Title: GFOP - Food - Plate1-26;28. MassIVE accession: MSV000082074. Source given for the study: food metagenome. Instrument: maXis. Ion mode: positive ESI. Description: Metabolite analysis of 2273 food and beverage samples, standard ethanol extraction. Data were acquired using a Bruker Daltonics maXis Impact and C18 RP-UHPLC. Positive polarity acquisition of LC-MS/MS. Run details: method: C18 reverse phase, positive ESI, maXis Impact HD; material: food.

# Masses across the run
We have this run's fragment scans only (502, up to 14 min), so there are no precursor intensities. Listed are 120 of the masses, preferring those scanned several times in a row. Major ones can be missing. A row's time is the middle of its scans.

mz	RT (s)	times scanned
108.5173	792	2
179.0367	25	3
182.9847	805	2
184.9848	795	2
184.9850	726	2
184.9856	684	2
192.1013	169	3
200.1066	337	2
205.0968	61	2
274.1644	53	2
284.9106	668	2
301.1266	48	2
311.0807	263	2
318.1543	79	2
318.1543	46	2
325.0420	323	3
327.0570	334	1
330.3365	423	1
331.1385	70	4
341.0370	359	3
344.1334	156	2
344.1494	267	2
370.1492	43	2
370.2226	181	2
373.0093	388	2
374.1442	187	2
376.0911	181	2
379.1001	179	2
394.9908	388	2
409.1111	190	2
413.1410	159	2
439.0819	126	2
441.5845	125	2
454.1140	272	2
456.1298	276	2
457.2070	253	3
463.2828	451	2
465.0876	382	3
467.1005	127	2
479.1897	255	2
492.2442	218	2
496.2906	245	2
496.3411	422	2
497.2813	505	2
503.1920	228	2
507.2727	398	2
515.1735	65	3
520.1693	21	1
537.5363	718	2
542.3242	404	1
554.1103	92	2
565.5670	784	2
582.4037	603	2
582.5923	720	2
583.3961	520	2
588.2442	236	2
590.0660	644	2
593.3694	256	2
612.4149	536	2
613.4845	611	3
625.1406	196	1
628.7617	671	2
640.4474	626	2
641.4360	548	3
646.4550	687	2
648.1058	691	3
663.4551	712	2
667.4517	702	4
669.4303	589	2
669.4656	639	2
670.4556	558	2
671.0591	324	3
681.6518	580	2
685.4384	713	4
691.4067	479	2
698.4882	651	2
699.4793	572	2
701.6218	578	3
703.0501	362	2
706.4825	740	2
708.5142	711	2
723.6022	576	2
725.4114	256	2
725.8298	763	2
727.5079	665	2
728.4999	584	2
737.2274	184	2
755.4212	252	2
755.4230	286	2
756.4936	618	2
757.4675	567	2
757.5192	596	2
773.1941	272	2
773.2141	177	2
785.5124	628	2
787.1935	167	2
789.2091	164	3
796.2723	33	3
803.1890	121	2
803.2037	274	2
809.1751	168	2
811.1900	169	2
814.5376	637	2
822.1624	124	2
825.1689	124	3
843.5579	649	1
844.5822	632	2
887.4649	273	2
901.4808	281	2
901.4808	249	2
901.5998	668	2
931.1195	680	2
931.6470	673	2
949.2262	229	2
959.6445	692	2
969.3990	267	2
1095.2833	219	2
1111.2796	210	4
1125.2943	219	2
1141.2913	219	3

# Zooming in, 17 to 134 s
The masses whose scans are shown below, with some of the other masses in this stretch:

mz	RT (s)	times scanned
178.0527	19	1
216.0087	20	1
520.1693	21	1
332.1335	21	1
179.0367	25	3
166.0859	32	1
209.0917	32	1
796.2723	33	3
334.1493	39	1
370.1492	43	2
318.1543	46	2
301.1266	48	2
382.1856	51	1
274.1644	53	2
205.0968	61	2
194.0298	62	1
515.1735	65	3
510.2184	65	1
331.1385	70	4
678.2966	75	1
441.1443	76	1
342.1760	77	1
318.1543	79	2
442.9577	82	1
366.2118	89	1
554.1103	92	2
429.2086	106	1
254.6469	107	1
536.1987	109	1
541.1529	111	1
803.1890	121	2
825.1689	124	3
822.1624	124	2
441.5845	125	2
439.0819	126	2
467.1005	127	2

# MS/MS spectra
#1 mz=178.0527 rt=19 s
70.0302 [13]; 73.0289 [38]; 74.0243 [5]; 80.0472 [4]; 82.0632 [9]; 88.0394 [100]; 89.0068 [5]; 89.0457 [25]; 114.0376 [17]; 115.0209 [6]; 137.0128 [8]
[M+H]+ of C6H11NO3S; best candidate, uncertain: S-(1-Propenyl)-cysteine sulfoxide, CC=C[S+]([O-])CC(N)C(=O)O. Likely class: Carboxylic acids and derivatives.
Ranked candidates for C6H11NO3S [M+H]+: S-(1-Propenyl)-cysteine sulfoxide, CC=C[S+]([O-])CC(N)C(=O)O: 0.52; not listed: 0.48
Peak formulas, by exact mass: m/z 73.0289 C3H5O2+; m/z 74.0243 C2H4NO2+; m/z 88.0394 C3H6NO2+ loss of C3H6OS; m/z 114.0376 C5H8NS+ loss of CH2O2 + H2O; m/z 115.0209 C5H7OS+ loss of CH5NO2

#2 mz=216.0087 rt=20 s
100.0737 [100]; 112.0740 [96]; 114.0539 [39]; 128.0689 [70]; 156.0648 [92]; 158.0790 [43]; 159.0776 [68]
Comes out with scan 1, and the two masses fit one molecule, C6H11NO3S, as [M+H]+ there and [M+K]+ here. That would make the ion C6H11KNO3S+.

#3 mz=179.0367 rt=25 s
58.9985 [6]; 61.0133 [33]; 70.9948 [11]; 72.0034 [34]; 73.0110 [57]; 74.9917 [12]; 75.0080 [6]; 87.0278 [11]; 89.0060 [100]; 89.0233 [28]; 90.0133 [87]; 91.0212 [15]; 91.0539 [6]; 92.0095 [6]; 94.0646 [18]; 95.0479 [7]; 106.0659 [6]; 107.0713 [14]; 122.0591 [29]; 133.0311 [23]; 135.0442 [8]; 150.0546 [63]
Best ion formula, uncertain: C6H11O4S+.
Ranked candidates for C6H10O4S [M+H]+: CC=C[S+]([O-])CC(O)C(=O)O (in silico): 0.15; not listed: 0.85
Peak formulas, by exact mass: m/z 70.9948 C3H3S+; m/z 73.0110 C3H5S+; m/z 75.0080 C2H3O3+; m/z 89.0060 C3H5OS+ loss of C3H6O3; m/z 89.0233 C3H5O3+ loss of C3H6OS; m/z 91.0212 C3H7OS+ loss of C3H4O3; m/z 95.0479 C6H7O+; m/z 133.0311 C5H9O2S+ loss of CH2O2

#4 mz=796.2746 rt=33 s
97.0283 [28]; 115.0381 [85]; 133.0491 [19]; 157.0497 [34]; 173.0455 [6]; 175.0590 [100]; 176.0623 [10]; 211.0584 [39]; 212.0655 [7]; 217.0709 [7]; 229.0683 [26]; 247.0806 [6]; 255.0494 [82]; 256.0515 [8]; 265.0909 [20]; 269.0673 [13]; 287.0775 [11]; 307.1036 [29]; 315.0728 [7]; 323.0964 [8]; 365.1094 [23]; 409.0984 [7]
Low-mass fragments fit 115.0381 C5H7O3+. Formula: undetermined. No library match.

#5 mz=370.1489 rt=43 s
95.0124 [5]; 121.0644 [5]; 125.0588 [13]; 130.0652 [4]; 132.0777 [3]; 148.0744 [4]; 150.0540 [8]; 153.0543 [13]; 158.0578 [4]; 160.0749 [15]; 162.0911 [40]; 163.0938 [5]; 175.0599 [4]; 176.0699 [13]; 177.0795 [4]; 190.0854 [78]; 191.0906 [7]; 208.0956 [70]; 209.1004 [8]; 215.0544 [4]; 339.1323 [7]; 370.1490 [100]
Ion C17H24NO8+, likely [M+H]+ of C17H23NO8; structure open.
Peak formulas, by exact mass: m/z 95.0124 C5H3O2+; m/z 121.0644 C8H9O+; m/z 125.0588 C7H9O2+; m/z 130.0652 C9H8N+; m/z 148.0744 C9H10NO+; m/z 150.0540 C8H8NO2+; m/z 153.0543 C8H9O3+; m/z 160.0749 C10H10NO+; m/z 162.0911 C10H12NO+; m/z 175.0599 C7H11O5+; m/z 176.0699 C10H10NO2+; m/z 190.0854 C11H12NO2+; m/z 208.0956 C11H14NO3+; m/z 215.0544 C9H11O6+; m/z 370.1490 C17H24NO8+ (precursor)

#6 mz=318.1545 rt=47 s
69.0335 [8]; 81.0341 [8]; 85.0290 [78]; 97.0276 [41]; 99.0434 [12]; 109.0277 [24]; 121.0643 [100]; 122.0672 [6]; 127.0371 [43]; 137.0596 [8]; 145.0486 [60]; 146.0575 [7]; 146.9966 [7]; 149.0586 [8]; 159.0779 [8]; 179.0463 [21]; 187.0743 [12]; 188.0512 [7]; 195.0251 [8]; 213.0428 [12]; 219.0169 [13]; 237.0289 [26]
Likely Salidroside, OCC1OC(OCCc2ccc(O)cc2)C(O)C(O)C1O or a close isomer (C14H20O7, [M+NH4]+).
Ranked candidates for C14H20O7 [M+NH4]+: Salidroside, OCC1OC(OCCc2ccc(O)cc2)C(O)C(O)C1O: 0.07; OCCc1ccc(OC2OC(CO)C(O)C(O)C2O)cc1: 0.04; OCC1OC(OCCc2cccc(O)c2)C(O)C(O)C1O: 0.04; not listed: 0.85
Peak formulas, by exact mass: m/z 69.0335 C4H5O+; m/z 81.0341 C5H5O+; m/z 85.0290 C4H5O2+; m/z 97.0276 C5H5O2+; m/z 99.0434 C5H7O2+; m/z 109.0277 C6H5O2+; m/z 121.0643 C8H9O+; m/z 137.0596 C8H9O2+; m/z 145.0486 C6H9O4+; m/z 149.0586 C9H9O2+; m/z 187.0743 C12H11O2+

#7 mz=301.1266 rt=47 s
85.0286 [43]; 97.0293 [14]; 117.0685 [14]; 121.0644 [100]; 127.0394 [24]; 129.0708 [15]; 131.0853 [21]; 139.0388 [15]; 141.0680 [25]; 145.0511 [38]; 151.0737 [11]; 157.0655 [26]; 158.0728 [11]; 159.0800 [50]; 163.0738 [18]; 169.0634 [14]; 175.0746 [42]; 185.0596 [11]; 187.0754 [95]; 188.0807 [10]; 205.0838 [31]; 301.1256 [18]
Comes out with scan 6, and together they fit one molecule, C14H20O7, as [M+NH4]+ there and [M+H]+ here. Likely Salidroside, OCC1OC(OCCc2ccc(O)cc2)C(O)C(O)C1O or a close isomer (C14H20O7, [M+H]+).
Ranked candidates for C14H20O7 [M+H]+: Salidroside, OCC1OC(OCCc2ccc(O)cc2)C(O)C(O)C1O: 0.32; OCC1OC(OCCc2cccc(O)c2)C(O)C(O)C1O: 0.05; OCC1OCC(O)(OCCc2ccc(O)cc2)C(O)C1O: 0.04; OCC1OC(O)C(OCCc2ccc(O)cc2)C(O)C1O: 0.03; not listed: 0.56
Peak formulas, by exact mass: m/z 85.0286 C4H5O2+; m/z 121.0644 C8H9O+; m/z 127.0394 C6H7O3+; m/z 131.0853 C10H11+; m/z 139.0388 C7H7O3+; m/z 157.0655 C11H9O+; m/z 158.0728 C11H10O+•; m/z 159.0800 C11H11O+; m/z 169.0634 C12H9O+; m/z 175.0746 C11H11O2+; m/z 185.0596 C12H9O2+; m/z 187.0754 C12H11O2+; m/z 301.1256 C14H21O7+ (precursor)

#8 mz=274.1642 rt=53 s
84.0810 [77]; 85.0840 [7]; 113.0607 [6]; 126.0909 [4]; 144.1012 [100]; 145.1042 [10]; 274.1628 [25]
Best ion formula, uncertain: C13H24NO5+.
Peak formulas, by exact mass: m/z 84.0810 C5H10N+; m/z 126.0909 C7H12NO+; m/z 144.1012 C7H14NO2+; m/z 274.1628 C13H24NO5+ (precursor)

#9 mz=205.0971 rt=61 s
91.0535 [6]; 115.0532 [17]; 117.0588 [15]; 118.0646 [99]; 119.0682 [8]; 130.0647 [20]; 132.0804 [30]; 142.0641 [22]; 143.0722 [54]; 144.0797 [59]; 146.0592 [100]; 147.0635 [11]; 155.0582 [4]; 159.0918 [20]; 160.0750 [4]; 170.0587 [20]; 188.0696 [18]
C11H12N2O2, seen as [M+H]+. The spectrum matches Tryptophan, NC(Cc1c[nH]c2ccccc12)C(=O)O (MSI level 2).
Peak formulas, by exact mass: m/z 91.0535 C7H7+; m/z 115.0532 C9H7+ loss of C2H6N2O2; m/z 118.0646 C8H8N+ from *c1c[nH]c2ccccc12; m/z 130.0647 C9H8N+ indolylmethyl (quinolinium); m/z 132.0804 C9H10N+ from *Cc1c[nH]c2ccccc12; m/z 142.0641 C10H8N+ loss of CH5NO2; m/z 143.0722 C10H9N+•; m/z 144.0797 C10H10N+ loss of CH3NO2; m/z 146.0592 C9H8NO+ loss of C2H5NO; m/z 159.0918 C10H11N2+ tryptophan immonium; m/z 170.0587 C11H8NO+ loss of H2O + NH3; m/z 188.0696 C11H10NO2+ loss of NH3

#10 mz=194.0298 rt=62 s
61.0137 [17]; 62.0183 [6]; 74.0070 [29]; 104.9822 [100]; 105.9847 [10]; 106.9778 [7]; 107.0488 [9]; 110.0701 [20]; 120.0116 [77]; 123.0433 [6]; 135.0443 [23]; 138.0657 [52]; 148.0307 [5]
Ion C6H12NO2S2+, likely [M+H]+ of C6H11NO2S2; structure open. Likely class: Carboxylic acids and derivatives. This scan alone may not settle the call.
Ranked candidates for C6H11NO2S2 [M+H]+: 2-amino-3-[(1E)-prop-1-en-1-yldisulfanyl]propanoic acid, CC=CSSCC(N)C(=O)O: 0.18; CC1(C)NC(C(=O)O)CSS1 (in silico): 0.10; CC1CSSCC(C(=O)O)N1 (in silico): 0.03; not listed: 0.69
Peak formulas, by exact mass: m/z 104.9822 C3H5S2+ loss of C3H7NO2; m/z 120.0116 C3H6NO2S+ loss of C3H6S

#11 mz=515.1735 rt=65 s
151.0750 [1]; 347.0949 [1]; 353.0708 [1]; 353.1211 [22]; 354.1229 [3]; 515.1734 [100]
Ion C21H32NaO13+, likely [M+Na]+ of C21H32O13; structure open. Another ion of the same compound would help confirm this.
Peak formulas, by exact mass: m/z 151.0750 C9H11O2+; m/z 353.0708 C12H17O12+; m/z 515.1734 C21H32NaO13+ (precursor)

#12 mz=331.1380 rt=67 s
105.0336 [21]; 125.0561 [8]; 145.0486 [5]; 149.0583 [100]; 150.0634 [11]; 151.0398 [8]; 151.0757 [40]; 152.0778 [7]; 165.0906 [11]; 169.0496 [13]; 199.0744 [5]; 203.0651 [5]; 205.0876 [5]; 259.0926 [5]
Composition C15H23O8+; not identified further. This scan alone may not settle the call.

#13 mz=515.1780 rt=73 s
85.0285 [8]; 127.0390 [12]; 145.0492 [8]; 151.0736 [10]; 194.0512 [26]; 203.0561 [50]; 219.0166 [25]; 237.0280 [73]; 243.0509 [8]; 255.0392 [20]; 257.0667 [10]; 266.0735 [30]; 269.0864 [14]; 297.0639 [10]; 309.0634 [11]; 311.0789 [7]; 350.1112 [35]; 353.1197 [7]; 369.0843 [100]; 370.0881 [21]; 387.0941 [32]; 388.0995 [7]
Low-mass fragments fit 127.0390 C6H7O3+, 85.0285 C4H5O2+. Formula: undetermined. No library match.

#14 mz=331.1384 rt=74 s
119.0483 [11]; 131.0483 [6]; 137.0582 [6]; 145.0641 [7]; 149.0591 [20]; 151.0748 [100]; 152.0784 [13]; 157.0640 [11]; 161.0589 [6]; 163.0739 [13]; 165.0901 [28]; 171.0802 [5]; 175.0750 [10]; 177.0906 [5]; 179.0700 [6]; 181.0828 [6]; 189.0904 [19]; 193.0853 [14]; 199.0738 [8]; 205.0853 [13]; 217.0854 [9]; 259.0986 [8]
[M+H]+ of C15H22O8; a weak lead is COc1cc(CCO)ccc1OC1OC(CO)C(O)C(O)C1O or something close to it.
Peak formulas, by exact mass: m/z 119.0483 C8H7O+; m/z 131.0483 C9H7O+; m/z 145.0641 C10H9O+; m/z 149.0591 C9H9O2+; m/z 151.0748 C9H11O2+; m/z 157.0640 C11H9O+; m/z 161.0589 C10H9O2+; m/z 165.0901 C10H13O2+; m/z 171.0802 C12H11O+; m/z 175.0750 C11H11O2+; m/z 177.0906 C11H13O2+; m/z 179.0700 C10H11O3+; m/z 189.0904 C12H13O2+; m/z 193.0853 C11H13O3+; m/z 199.0738 C13H11O2+; m/z 205.0853 C12H13O3+; m/z 217.0854 C13H13O3+

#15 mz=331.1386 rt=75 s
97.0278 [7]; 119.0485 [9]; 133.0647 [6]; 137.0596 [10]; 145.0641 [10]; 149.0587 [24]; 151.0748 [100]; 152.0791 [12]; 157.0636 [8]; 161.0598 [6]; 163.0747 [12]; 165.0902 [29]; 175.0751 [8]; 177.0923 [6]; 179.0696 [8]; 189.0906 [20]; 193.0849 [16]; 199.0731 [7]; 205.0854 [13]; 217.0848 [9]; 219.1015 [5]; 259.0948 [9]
[M+H]+ of C15H22O8; a weak lead is COc1cc(CCO)ccc1OC1OC(CO)C(O)C(O)C1O or something close to it.
Peak formulas, by exact mass: m/z 97.0278 C5H5O2+; m/z 119.0485 C8H7O+; m/z 133.0647 C9H9O+; m/z 137.0596 C8H9O2+; m/z 145.0641 C10H9O+; m/z 149.0587 C9H9O2+; m/z 151.0748 C9H11O2+; m/z 157.0636 C11H9O+; m/z 161.0598 C10H9O2+; m/z 163.0747 C10H11O2+; m/z 165.0902 C10H13O2+; m/z 175.0751 C11H11O2+; m/z 179.0696 C10H11O3+; m/z 189.0906 C12H13O2+; m/z 193.0849 C11H13O3+; m/z 205.0854 C12H13O3+; m/z 217.0848 C13H13O3+; m/z 219.1015 C13H15O3+; m/z 259.0948 C15H15O4+

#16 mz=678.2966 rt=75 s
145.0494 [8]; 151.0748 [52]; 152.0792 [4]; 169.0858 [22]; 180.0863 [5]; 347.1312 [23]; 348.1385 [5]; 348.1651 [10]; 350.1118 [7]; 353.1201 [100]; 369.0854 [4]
[2M+NH4]+ of C15H22O8; a weak lead is COc1cc(CCO)ccc1OC1OC(CO)C(O)C(O)C1O or something close to it. Another ion of the same compound would help confirm this.
Peak formulas, by exact mass: m/z 145.0494 C6H9O4+; m/z 151.0748 C9H11O2+; m/z 169.0858 C9H13O3+; m/z 180.0863 C6H14NO5+; m/z 347.1312 C15H23O9+; m/z 348.1385 C25H18NO+; m/z 348.1651 C15H26NO8+; m/z 353.1201 C17H21O8+; m/z 369.0854 C9H21O15+

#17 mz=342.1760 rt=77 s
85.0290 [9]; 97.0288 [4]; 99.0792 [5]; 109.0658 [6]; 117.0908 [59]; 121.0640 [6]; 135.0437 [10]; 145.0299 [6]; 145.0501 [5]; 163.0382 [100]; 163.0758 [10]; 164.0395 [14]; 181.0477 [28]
Best ion formula, uncertain: C13H28NO9+. The call may need more than this one scan.
Peak formulas, by exact mass: m/z 85.0290 C4H5O2+; m/z 97.0288 C5H5O2+; m/z 99.0792 C6H11O+; m/z 117.0908 C6H13O2+; m/z 121.0640 C8H9O+; m/z 135.0437 C8H7O2+; m/z 145.0501 C6H9O4+; m/z 163.0382 C9H7O3+; m/z 163.0758 C10H11O2+

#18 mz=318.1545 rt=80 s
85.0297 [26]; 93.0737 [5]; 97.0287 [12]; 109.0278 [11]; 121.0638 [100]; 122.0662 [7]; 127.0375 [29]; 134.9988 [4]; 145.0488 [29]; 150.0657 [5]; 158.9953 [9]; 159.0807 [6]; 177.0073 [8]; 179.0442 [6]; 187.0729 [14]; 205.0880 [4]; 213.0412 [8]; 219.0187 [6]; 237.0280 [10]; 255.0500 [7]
Best ion formula, uncertain: C14H24NO7+. The call may need more than this one scan.
Ranked candidates for C14H20O7 [M+NH4]+: Salidroside, OCC1OC(OCCc2ccc(O)cc2)C(O)C(O)C1O: 0.14; OCCc1ccc(OC2OC(CO)C(O)C(O)C2O)cc1: 0.06; not listed: 0.80
Peak formulas, by exact mass: m/z 97.0287 C5H5O2+; m/z 109.0278 C6H5O2+; m/z 121.0638 C8H9O+; m/z 145.0488 C6H9O4+; m/z 159.0807 C11H11O+

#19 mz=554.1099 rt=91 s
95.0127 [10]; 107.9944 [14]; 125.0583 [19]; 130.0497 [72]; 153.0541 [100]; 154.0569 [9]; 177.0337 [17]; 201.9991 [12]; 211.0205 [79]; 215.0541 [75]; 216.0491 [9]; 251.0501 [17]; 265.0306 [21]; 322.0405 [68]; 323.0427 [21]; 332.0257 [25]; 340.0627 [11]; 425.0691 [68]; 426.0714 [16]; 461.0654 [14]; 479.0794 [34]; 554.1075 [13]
Neutral losses: C2H5NO2 to 479.0794, C5H7NO3 to 425.0691. Low-mass fragments fit 130.0497 C5H8NO3+, 95.0127 C5H3O2+. Formula: undetermined. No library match.

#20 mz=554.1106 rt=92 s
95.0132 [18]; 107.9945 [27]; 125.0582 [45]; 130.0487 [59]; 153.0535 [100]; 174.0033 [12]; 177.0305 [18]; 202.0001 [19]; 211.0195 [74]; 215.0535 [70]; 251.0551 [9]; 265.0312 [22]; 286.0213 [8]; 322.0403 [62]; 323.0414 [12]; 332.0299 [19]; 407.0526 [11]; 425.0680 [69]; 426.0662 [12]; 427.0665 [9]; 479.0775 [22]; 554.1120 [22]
Neutral losses: C2H5NO2 to 479.0775, C5H7NO3 to 425.0680. Low-mass fragments fit 95.0132 C5H3O2+. Formula: undetermined. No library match.

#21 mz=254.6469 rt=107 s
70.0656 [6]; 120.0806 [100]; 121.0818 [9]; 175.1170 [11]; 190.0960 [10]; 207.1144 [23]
Formula: undetermined. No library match.

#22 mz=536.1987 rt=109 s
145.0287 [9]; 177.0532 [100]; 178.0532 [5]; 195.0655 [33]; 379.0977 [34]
[M+NH4]+ of C22H30O14; a weak lead is COc1cc(C=CC(=O)OC2OC(CO)C(O)C(OC3OC(CO)C(O)C(O)C3O)C2O)ccc1O or something close to it.
Peak formulas, by exact mass: m/z 145.0287 C9H5O2+; m/z 177.0532 C10H9O3+; m/z 195.0655 C10H11O4+

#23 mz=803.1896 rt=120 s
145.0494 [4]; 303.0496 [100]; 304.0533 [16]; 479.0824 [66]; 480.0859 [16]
Ion C33H39O23+, likely [M+H]+ of C33H38O23; structure open. Likely class: Flavonoids.
Ranked candidates for C33H38O23 [M+H]+: Quercetin 3-gentiobioside-7-glucuronide, O=C(O)C1OC(Oc2cc(O)c3c(=O)c(OC4OC(COC5OC(CO)C(O)C(O)C5O)C(O)C(O)C4O)c(-c4ccc(O)c(O)c4)oc3c2)C(O)C(O)C1O: 0.17; Quercetin 7-glucuronoside 3-sophoroside, O=C(O)C1OC(Oc2cc(O)c3c(=O)c(OC4OC(CO)C(O)C(O)C4OC4OC(CO)C(O)C(O)C4O)c(-c4ccc(O)c(O)c4)oc3c2)C(O)C(O)C1O: 0.15; O=C(O)C1OC(Oc2cc(O)c3c(=O)c(OC4OC(CO)C(OC5OC(CO)C(O)C(O)C5O)C(O)C4O)c(-c4ccc(O)c(O)c4)oc3c2)C(O)C(O)C1O (in silico): 0.03; not listed: 0.65
Peak formulas, by exact mass: m/z 145.0494 C6H9O4+; m/z 303.0496 C15H11O7+; m/z 479.0824 C21H19O13+

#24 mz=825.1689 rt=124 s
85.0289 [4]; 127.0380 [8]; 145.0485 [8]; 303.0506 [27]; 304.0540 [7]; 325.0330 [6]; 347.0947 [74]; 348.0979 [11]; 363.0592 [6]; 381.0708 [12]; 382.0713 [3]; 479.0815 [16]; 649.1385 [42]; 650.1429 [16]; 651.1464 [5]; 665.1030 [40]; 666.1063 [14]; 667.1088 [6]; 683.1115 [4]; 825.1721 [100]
Comes out with scan 23, and together they fit one molecule, C33H38O23, as [M+H]+ there and [M+Na]+ here. So this ion is probably C33H38NaO23+.
Peak formulas, by exact mass: m/z 85.0289 C4H5O2+; m/z 127.0380 C6H7O3+; m/z 145.0485 C6H9O4+; m/z 303.0506 C15H11O7+; m/z 683.1115 C28H27O20+; m/z 825.1721 C33H38NaO23+ (precursor)

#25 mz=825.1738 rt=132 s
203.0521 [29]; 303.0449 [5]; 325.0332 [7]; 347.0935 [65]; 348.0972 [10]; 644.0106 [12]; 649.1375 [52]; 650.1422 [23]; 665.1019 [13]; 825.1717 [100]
Appears at about the same time as scan 23, and together they fit one molecule, C33H38O23, as [M+H]+ there and [M+Na]+ here. The ion is then C33H38NaO23+.
Peak formulas, by exact mass: m/z 203.0521 C6H12NaO6+; m/z 347.0935 C12H20NaO10+; m/z 825.1717 C33H38NaO23+ (precursor)

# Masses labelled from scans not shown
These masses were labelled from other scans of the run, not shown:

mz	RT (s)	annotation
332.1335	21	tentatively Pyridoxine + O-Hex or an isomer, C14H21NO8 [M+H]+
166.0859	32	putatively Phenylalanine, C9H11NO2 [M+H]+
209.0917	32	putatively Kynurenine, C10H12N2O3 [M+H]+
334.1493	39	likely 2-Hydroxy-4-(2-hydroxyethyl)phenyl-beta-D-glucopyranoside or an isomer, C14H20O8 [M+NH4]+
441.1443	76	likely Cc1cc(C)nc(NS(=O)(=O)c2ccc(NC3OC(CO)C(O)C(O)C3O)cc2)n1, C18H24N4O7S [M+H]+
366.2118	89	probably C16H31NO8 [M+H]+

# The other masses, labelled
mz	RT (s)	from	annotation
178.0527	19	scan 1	tentatively S-(1-Propenyl)-cysteine sulfoxide, C6H11NO3S [M+H]+
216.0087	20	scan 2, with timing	probably [M+K]+ of the molecule that gives 178.0527 (tentatively S-(1-Propenyl)-cysteine sulfoxide)
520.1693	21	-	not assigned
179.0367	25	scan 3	tentatively C6H11O4S+
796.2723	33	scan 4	not assigned
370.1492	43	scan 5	probably C17H23NO8 [M+H]+
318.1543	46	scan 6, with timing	probably [M+NH4]+ of the molecule that gives 301.1266 (likely Salidroside or an isomer)
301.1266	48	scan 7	likely Salidroside or an isomer, C14H20O7 [M+H]+
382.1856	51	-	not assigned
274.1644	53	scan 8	tentatively C13H24NO5+
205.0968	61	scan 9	putatively Tryptophan, C11H12N2O2 [M+H]+
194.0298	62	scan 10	probably C6H11NO2S2 [M+H]+
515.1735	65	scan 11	probably C21H32O13 [M+Na]+
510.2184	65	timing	probably [M+NH4]+ of the molecule that gives 515.1735 (C21H32O13)
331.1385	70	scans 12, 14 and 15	tentatively COc1cc(CCO)ccc1OC1OC(CO)C(O)C(O)C1O or an isomer, C15H22O8 [M+H]+
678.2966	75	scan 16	tentatively COc1cc(CCO)ccc1OC1OC(CO)C(O)C(O)C1O or an isomer, C15H22O8 [2M+NH4]+
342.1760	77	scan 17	tentatively C13H28NO9+
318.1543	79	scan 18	tentatively C14H24NO7+
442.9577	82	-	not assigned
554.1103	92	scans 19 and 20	not assigned
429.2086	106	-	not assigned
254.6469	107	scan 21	not assigned
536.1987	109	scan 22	tentatively COc1cc(C=CC(=O)OC2OC(CO)C(O)C(OC3OC(CO)C(O)C(O)C3O)C2O)ccc1O or an isomer, C22H30O14 [M+NH4]+
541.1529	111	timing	probably [M+Na]+ of the molecule that gives 536.1987 (C22H30O14)
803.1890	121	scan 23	probably C33H38O23 [M+H]+
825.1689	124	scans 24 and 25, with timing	probably [M+Na]+ of the molecule that gives 803.1890 (C33H38O23)
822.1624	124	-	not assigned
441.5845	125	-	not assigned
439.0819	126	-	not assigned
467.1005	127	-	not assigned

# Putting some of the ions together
- At 19 s, 2 masses probably come from one molecule, tentatively S-(1-Propenyl)-cysteine sulfoxide (C6H11NO3S): 178.0527 [M+H]+ and 216.0087 [M+K]+.
- At 48 s, 2 masses probably come from one molecule, likely Salidroside or an isomer (C14H20O7): 301.1266 [M+H]+ and 318.1543 [M+NH4]+.
- At 65 s, 2 masses probably come from one molecule, C21H32O13: 515.1735 [M+Na]+ and 510.2184 [M+NH4]+.
- At 109 s, 2 masses probably come from one molecule, tentatively COc1cc(C=CC(=O)OC2OC(CO)C(O)C(OC3OC(CO)C(O)C(O)C3O)C2O)ccc1O or an isomer (C22H30O14): 536.1987 [M+NH4]+ and 541.1529 [M+Na]+.
- At 121 s, 2 masses probably come from one molecule, C33H38O23: 803.1890 [M+H]+ and 825.1689 [M+Na]+.